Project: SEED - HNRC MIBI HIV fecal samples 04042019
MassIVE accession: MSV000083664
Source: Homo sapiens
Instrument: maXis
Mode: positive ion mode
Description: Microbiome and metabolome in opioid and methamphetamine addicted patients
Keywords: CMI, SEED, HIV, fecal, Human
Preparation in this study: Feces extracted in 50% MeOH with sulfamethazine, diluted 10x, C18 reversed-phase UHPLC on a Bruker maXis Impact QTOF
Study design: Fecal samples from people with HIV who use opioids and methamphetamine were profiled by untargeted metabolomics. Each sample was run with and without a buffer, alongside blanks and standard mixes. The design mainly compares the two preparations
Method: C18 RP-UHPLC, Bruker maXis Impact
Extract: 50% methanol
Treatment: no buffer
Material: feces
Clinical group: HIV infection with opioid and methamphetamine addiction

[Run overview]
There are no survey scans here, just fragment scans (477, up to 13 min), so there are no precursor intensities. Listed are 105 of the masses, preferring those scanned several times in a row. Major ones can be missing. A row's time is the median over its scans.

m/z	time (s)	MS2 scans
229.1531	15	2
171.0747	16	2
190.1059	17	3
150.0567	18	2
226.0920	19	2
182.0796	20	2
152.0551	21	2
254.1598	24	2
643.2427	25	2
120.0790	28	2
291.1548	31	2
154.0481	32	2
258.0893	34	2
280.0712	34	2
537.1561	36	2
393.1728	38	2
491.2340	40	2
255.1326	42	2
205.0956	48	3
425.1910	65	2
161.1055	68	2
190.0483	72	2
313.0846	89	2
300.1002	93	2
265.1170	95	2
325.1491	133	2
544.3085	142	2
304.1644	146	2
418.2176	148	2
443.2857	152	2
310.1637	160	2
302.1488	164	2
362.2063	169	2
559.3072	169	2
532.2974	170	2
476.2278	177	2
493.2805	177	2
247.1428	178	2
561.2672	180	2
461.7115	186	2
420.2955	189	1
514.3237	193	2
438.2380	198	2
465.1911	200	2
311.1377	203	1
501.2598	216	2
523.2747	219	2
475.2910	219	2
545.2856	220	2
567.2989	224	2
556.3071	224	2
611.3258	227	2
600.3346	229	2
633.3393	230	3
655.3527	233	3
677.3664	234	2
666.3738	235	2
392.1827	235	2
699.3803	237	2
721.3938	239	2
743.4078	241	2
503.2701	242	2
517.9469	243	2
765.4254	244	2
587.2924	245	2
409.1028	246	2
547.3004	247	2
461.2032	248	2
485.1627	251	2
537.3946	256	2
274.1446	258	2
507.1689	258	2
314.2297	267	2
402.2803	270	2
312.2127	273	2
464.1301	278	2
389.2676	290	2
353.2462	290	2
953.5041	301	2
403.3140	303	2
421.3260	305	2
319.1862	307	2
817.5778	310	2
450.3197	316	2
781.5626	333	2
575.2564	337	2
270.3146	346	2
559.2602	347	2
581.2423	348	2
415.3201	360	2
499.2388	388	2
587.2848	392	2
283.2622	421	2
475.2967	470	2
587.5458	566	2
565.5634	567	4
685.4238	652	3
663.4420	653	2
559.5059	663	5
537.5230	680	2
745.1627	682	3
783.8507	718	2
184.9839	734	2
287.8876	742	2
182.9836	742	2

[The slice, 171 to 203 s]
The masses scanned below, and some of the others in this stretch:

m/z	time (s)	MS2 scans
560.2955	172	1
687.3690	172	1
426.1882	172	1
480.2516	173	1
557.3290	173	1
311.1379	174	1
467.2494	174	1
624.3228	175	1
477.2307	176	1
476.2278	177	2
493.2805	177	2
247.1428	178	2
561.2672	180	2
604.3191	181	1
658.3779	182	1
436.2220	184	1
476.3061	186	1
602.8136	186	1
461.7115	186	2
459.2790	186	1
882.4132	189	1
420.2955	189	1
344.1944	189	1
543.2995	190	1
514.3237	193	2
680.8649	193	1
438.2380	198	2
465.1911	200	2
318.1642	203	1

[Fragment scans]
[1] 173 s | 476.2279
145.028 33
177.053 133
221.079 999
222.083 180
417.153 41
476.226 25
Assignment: Best ion formula, uncertain: C25H34NO8+.
Assigned peaks:
476.226 = C25H34NO8+ (precursor)
417.153 = C22H25O8+ (C3H9N lost)
221.079 = C12H13O4+
177.053 = C10H9O3+

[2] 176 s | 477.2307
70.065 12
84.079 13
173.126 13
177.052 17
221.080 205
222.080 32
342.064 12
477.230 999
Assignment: Best ion formula, uncertain: C20H38NaO11+. This ion alone may not settle the call.
Assigned peaks:
477.230 = C20H38NaO11+ (precursor)
221.080 = C12H13O4+

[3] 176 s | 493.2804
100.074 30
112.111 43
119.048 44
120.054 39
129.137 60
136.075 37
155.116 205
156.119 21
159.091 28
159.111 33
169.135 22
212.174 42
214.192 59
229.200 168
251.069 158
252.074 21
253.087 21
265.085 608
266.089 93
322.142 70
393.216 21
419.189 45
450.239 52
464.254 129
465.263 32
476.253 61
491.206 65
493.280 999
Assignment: [M+H]+ of C28H36N4O4; a weak lead is O=C1C2c3cc(ccc3OC2c2ccc(O)cc2)C2CC(O)=NCCCN1CCCCNCCCN2 or something close to it.
Possible structures for C28H36N4O4 [M+H]+ (probability):
O=C1C2c3cc(ccc3OC2c2ccc(O)cc2)C2CC(O)=NCCCN1CCCCNCCCN2, p=0.35
O=C1CC2NCCCNCCCCN(CCCN1)C(=O)C=Cc1ccc(O)c(c1)Oc1ccc2cc1, p=0.12
O=C1CC2NCCCNCCCCN(CCCN1)C(=O)C1c3c(cccc32)OC1c1ccc(O)cc1, p=0.11
O=C1CC2NCCCCNCCCN(CCCN1)C(=O)C1c3cc2ccc3OC1c1ccc(O)cc1, p=0.06
other, p=0.36
Assigned peaks:
493.280 = C28H37N4O4+ (precursor)
476.253 = C28H34N3O4+ (NH3 lost)
464.254 = C27H34N3O4+ (CH3N lost)
419.189 = C25H27N2O4+ (C3H10N2 lost)
322.142 = C20H20NO3+
251.069 = C16H11O3+
229.200 = C11H25N4O+
212.174 = C11H22N3O+
159.111 = C7H15N2O2+
159.091 = C10H11N2+
155.116 = C8H15N2O+
136.075 = C8H10NO+
129.137 = C7H17N2+
120.054 = C6H6N3+
119.048 = C8H7O+
112.111 = C7H14N+
100.074 = C5H10NO+

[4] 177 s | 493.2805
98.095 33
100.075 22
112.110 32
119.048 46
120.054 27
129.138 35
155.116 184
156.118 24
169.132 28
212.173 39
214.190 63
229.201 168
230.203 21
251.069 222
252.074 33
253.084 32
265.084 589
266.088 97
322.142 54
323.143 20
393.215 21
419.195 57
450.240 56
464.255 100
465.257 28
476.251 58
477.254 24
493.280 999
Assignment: [M+H]+ of C28H36N4O4; a weak lead is O=C1C2c3cc(ccc3OC2c2ccc(O)cc2)C2CC(O)=NCCCN1CCCCNCCCN2 or something close to it.
Possible structures for C28H36N4O4 [M+H]+ (probability):
O=C1C2c3cc(ccc3OC2c2ccc(O)cc2)C2CC(O)=NCCCN1CCCCNCCCN2, p=0.35
O=C1CC2NCCCNCCCCN(CCCN1)C(=O)C=Cc1ccc(O)c(c1)Oc1ccc2cc1, p=0.12
O=C1CC2NCCCNCCCCN(CCCN1)C(=O)C1c3c(cccc32)OC1c1ccc(O)cc1, p=0.11
O=C1CC2NCCCCNCCCN(CCCN1)C(=O)C1c3cc2ccc3OC1c1ccc(O)cc1, p=0.06
other, p=0.36
Assigned peaks:
493.280 = C28H37N4O4+ (precursor)
476.251 = C28H34N3O4+ (NH3 lost)
464.255 = C27H34N3O4+ (CH3N lost)
419.195 = C25H27N2O4+ (C3H10N2 lost)
322.142 = C20H20NO3+
265.084 = C17H13O3+
253.084 = C16H13O3+
251.069 = C16H11O3+
229.201 = C11H25N4O+
214.190 = C11H24N3O+
212.173 = C11H22N3O+
169.132 = C9H17N2O+
155.116 = C8H15N2O+
129.138 = C7H17N2+
120.054 = C6H6N3+
119.048 = C8H7O+
112.110 = C7H14N+
98.095 = C6H12N+

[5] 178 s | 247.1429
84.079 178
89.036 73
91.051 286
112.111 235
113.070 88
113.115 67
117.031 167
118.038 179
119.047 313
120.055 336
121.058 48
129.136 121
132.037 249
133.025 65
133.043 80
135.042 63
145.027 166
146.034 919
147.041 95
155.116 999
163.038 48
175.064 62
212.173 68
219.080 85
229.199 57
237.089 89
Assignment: Candidate ion formulas, none certain: C14H19N2O2+, score 0.69. Under C14H19N2O2+: assigned ions: 155.116 C8H15N2O+, 147.041 C9H7O2+, 145.027 C9H5O2+, 135.042 C8H7O2+, 119.047 C8H7O+, 117.031 C8H5O+, 113.070 C5H9N2O+, 112.111 C7H14N+, 91.051 C2H7N2O2+, 84.079 C5H10N+.

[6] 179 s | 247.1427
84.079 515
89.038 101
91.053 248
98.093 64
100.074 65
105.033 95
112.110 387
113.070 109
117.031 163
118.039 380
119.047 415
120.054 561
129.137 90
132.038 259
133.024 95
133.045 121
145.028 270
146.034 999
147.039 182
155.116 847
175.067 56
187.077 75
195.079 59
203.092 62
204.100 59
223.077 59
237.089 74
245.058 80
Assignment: Candidate ion formulas, none certain: C14H19N2O2+, score 0.65. Under C14H19N2O2+: assigned product ions: 204.100 C12H14NO2+, 155.116 C8H15N2O+, 145.028 C9H5O2+, 119.047 C8H7O+, 117.031 C8H5O+, 113.070 C5H9N2O+, 112.110 C7H14N+, 105.033 C7H5O+, 100.074 C5H10NO+, 91.053 C7H7+, 89.038 C7H5+, 84.079 C5H10N+.

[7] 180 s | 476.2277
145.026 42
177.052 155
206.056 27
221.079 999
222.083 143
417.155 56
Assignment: Best ion formula, uncertain: C25H34NO8+.
Assigned peaks:
221.079 = C12H13O4+
177.052 = C10H9O3+
145.026 = C9H5O2+

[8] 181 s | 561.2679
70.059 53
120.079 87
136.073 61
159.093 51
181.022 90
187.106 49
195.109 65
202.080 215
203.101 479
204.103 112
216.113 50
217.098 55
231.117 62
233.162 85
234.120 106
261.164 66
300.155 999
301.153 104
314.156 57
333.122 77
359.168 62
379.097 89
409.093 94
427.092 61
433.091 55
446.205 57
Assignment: Likely formula C26H36N6O8 ([M+H]+, ion C26H37N6O8+). This scan alone may not settle the call.
Possible structures for C26H36N6O8 [M+H]+ (probability):
NC(=O)CC(N)C(=O)NC(Cc1ccccc1)C(=O)N1CCCC1C(=O)N1CCCC1C(=O)NC(CO)C(=O)O (in silico), p=0.20
other, p=0.80
Assigned peaks:
379.097 = C14H15N6O7+
333.122 = C13H21N2O8+
234.120 = C12H16N3O2+
233.162 = C14H21N2O+
217.098 = C17H13+
202.080 = C7H12N3O4+
187.106 = C8H15N2O3+
181.022 = C7H5N2O4+
136.073 = C8H10NO+
120.079 = C8H10N+

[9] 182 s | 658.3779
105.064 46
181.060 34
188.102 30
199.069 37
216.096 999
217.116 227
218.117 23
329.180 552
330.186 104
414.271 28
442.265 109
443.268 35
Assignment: Likely formula C29H51N7O10 ([M+H]+, ion C29H52N7O10+). Likely class: Polypeptides.
Assigned peaks:
105.064 = C3H9N2O2+

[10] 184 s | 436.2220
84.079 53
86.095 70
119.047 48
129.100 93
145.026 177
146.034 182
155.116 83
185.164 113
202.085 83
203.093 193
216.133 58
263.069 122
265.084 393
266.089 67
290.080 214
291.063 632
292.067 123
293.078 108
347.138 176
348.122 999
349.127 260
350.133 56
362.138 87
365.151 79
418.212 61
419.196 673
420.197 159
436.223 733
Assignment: Likely formula C25H29N3O4 ([M+H]+, ion C25H30N3O4+).
Possible structures for C25H29N3O4 [M+H]+ (probability):
Cadabicine, O=C1C=Cc2ccc(O)c(c2)Oc2ccc(cc2)C=CC(=O)NCCCNCCCCN1, p=0.28
O=C1C=Cc2ccc(cc2)Oc2cc(ccc2O)C=CC(=O)NCCCNCCCCN1 (in silico), p=0.08
other, p=0.64
Assigned peaks:
436.223 = C25H30N3O4+ (precursor)
419.196 = C25H27N2O4+ (NH3 lost)
418.212 = C25H28N3O3+ (H2O lost)
362.138 = C22H20NO4+ (C3H10N2 lost)
348.122 = C21H18NO4+ (C4H12N2 lost)
293.078 = C18H13O4+
291.063 = C18H11O4+
290.080 = C18H12NO3+
265.084 = C17H13O3+
263.069 = C17H11O3+
216.133 = C9H18N3O3+
202.085 = C12H12NO2+
185.164 = C10H21N2O+
155.116 = C8H15N2O+
146.034 = C7H4N3O+
145.026 = C9H5O2+
129.100 = C6H13N2O+
119.047 = C8H7O+
86.095 = C5H12N+
84.079 = C5H10N+

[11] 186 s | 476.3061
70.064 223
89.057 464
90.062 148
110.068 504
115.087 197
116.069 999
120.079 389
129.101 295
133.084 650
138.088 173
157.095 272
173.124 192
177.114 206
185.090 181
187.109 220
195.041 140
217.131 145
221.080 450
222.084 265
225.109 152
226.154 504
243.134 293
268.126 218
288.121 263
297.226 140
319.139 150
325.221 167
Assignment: Best ion formula, uncertain: C20H46NO11+. This scan alone may not settle the call.
Assigned peaks:
243.134 = C16H19O2+
225.109 = C12H17O4+
221.080 = C12H13O4+
187.109 = C13H15O+
133.084 = C6H13O3+
89.057 = C4H9O2+

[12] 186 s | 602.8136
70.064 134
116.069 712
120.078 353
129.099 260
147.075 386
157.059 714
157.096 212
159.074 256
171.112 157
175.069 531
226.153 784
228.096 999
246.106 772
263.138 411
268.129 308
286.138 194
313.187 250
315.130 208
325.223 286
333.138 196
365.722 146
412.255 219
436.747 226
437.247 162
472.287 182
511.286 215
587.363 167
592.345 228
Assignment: Fragments with one fitting formula: 116.069 C5H10NO2+, 70.064 C4H8N+.

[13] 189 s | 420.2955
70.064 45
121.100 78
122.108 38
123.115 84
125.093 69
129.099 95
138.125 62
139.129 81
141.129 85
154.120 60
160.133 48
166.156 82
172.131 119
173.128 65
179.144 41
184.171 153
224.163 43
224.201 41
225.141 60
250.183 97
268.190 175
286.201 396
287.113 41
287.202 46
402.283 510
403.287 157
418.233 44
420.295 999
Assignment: Neutral losses: H2O to 402.283. Fragments with one fitting formula: 160.133 C8H18NO2+, 70.064 C4H8N+.

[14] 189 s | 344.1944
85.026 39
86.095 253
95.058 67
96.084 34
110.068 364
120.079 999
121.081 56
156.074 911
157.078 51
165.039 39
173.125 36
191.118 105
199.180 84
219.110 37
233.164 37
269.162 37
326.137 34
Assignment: Fragments with one fitting formula: 86.095 C5H12N+. Possible markers: 86.095 (leucine or isoleucine immonium). Candidate ion formulas, none certain: C19H26N3O3+, score 0.48.

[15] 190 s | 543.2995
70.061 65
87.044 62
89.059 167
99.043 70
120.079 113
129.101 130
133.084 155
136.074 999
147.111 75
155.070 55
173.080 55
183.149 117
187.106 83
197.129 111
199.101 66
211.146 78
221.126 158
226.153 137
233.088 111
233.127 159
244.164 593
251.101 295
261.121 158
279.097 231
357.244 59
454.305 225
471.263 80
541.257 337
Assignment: Fragments with one fitting formula: 89.059 C4H9O2+, 87.044 C4H7O2+. Possible markers: 89.059 (polyethylene glycol unit).

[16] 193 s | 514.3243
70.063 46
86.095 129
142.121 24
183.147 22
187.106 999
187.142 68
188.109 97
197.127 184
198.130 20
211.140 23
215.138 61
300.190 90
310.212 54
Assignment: Best ion formula, uncertain: C24H44N5O7+.
Assigned peaks:
300.190 = C14H26N3O4+
197.127 = C10H17N2O2+
187.142 = C9H19N2O2+
187.106 = C8H15N2O3+
86.095 = C5H12N+
70.063 = C4H8N+

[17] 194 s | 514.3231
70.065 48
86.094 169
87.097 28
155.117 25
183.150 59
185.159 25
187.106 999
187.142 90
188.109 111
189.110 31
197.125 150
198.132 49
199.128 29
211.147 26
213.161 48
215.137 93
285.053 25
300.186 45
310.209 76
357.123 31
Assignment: Best ion formula, uncertain: C24H44N5O7+.
Assigned peaks:
310.209 = C16H28N3O3+
215.137 = C10H19N2O3+
213.161 = C16H21+
198.132 = C8H16N5O+
197.125 = C10H17N2O2+
187.142 = C9H19N2O2+
187.106 = C8H15N2O3+
86.094 = C5H12N+
70.065 = C4H8N+

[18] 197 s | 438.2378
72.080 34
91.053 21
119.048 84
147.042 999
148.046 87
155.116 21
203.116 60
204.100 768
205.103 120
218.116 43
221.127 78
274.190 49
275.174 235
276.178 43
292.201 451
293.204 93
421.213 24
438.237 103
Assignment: [M+H]+ of Dicoumaroyl Spermidine (C25H31N3O4); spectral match. O=C(C=Cc1ccc(O)cc1)NCCCCNCCCNC(=O)C=Cc1ccc(O)cc1.
Assigned peaks:
438.237 = C25H32N3O4+ (precursor)
274.190 = C16H24N3O+
221.127 = C12H17N2O2+ from *NCCCNC(=O)C=Cc1ccc(O)cc1
204.100 = C12H14NO2+ from *CCCNC(=O)C=Cc1ccc(O)cc1
203.116 = C12H15N2O+
147.042 = C9H7O2+ coumaroyl acylium
119.048 = C8H7O+ from *C=Cc1ccc(O)cc1
72.080 = C4H10N+

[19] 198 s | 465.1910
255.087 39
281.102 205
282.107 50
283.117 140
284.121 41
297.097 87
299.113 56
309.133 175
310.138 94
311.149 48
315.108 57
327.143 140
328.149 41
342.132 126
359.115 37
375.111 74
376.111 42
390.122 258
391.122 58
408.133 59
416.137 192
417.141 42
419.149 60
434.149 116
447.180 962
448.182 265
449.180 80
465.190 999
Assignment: Best ion formula, uncertain: C20H29N6O5S+. Likely class: Benzene and substituted derivatives.
Assigned peaks:
465.190 = C20H29N6O5S+ (precursor)
447.180 = C20H27N6O4S+ (H2O lost)
434.149 = C19H24N5O5S+ (CH5N lost)
419.149 = C18H23N6O4S+ (C2H6O lost)
416.137 = C19H22N5O4S+

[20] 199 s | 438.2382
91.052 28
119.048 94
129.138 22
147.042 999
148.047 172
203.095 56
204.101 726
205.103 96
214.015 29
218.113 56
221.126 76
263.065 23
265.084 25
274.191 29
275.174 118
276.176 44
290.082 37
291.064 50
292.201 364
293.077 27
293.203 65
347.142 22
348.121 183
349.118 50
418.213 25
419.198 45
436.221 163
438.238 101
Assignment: Formula C25H31N3O4, ion [M+H]+. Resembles Dicoumaroyl Spermidine (O=C(C=Cc1ccc(O)cc1)NCCCCNCCCNC(=O)C=Cc1ccc(O)cc1) but not peak for peak; possibly an isomer.
Assigned peaks:
438.238 = C25H32N3O4+ (precursor)
274.191 = C16H24N3O+
221.126 = C12H17N2O2+
204.101 = C12H14NO2+
147.042 = C9H7O2+
129.138 = C7H17N2+
119.048 = C8H7O+

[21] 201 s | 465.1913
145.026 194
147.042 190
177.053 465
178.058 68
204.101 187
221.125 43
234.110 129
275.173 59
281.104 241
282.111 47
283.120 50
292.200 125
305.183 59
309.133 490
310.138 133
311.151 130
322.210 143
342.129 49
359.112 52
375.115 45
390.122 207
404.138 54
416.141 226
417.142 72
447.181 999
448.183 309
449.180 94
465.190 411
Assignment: Neutral losses: H2O to 447.181. Candidate ion formulas, none certain: C22H27F2N4O5+, score 0.20.

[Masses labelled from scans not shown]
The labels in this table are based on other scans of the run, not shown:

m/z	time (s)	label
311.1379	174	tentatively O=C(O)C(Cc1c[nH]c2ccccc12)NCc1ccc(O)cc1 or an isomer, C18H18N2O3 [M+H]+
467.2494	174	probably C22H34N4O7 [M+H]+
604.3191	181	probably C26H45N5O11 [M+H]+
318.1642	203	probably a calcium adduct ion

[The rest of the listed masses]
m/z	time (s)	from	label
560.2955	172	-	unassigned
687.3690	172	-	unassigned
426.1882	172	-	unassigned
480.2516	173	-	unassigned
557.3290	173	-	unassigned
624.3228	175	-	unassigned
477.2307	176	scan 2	tentatively C20H38NaO11+
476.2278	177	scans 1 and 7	tentatively C25H34NO8+
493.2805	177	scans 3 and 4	tentatively O=C1C2c3cc(ccc3OC2c2ccc(O)cc2)C2CC(O)=NCCCN1CCCCNCCCN2 or an isomer, C28H36N4O4 [M+H]+
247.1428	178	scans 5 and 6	unassigned
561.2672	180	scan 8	probably C26H36N6O8 [M+H]+
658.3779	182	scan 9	probably C29H51N7O10 [M+H]+
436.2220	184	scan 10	probably C25H29N3O4 [M+H]+
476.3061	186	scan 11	tentatively C20H46NO11+
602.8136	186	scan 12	unassigned
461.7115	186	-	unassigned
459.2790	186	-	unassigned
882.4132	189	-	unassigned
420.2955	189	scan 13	unassigned
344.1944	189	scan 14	unassigned
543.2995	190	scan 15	unassigned
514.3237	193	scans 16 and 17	tentatively C24H44N5O7+
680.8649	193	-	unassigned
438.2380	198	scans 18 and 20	putatively Dicoumaroyl Spermidine, C25H31N3O4 [M+H]+
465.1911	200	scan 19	tentatively C20H29N6O5S+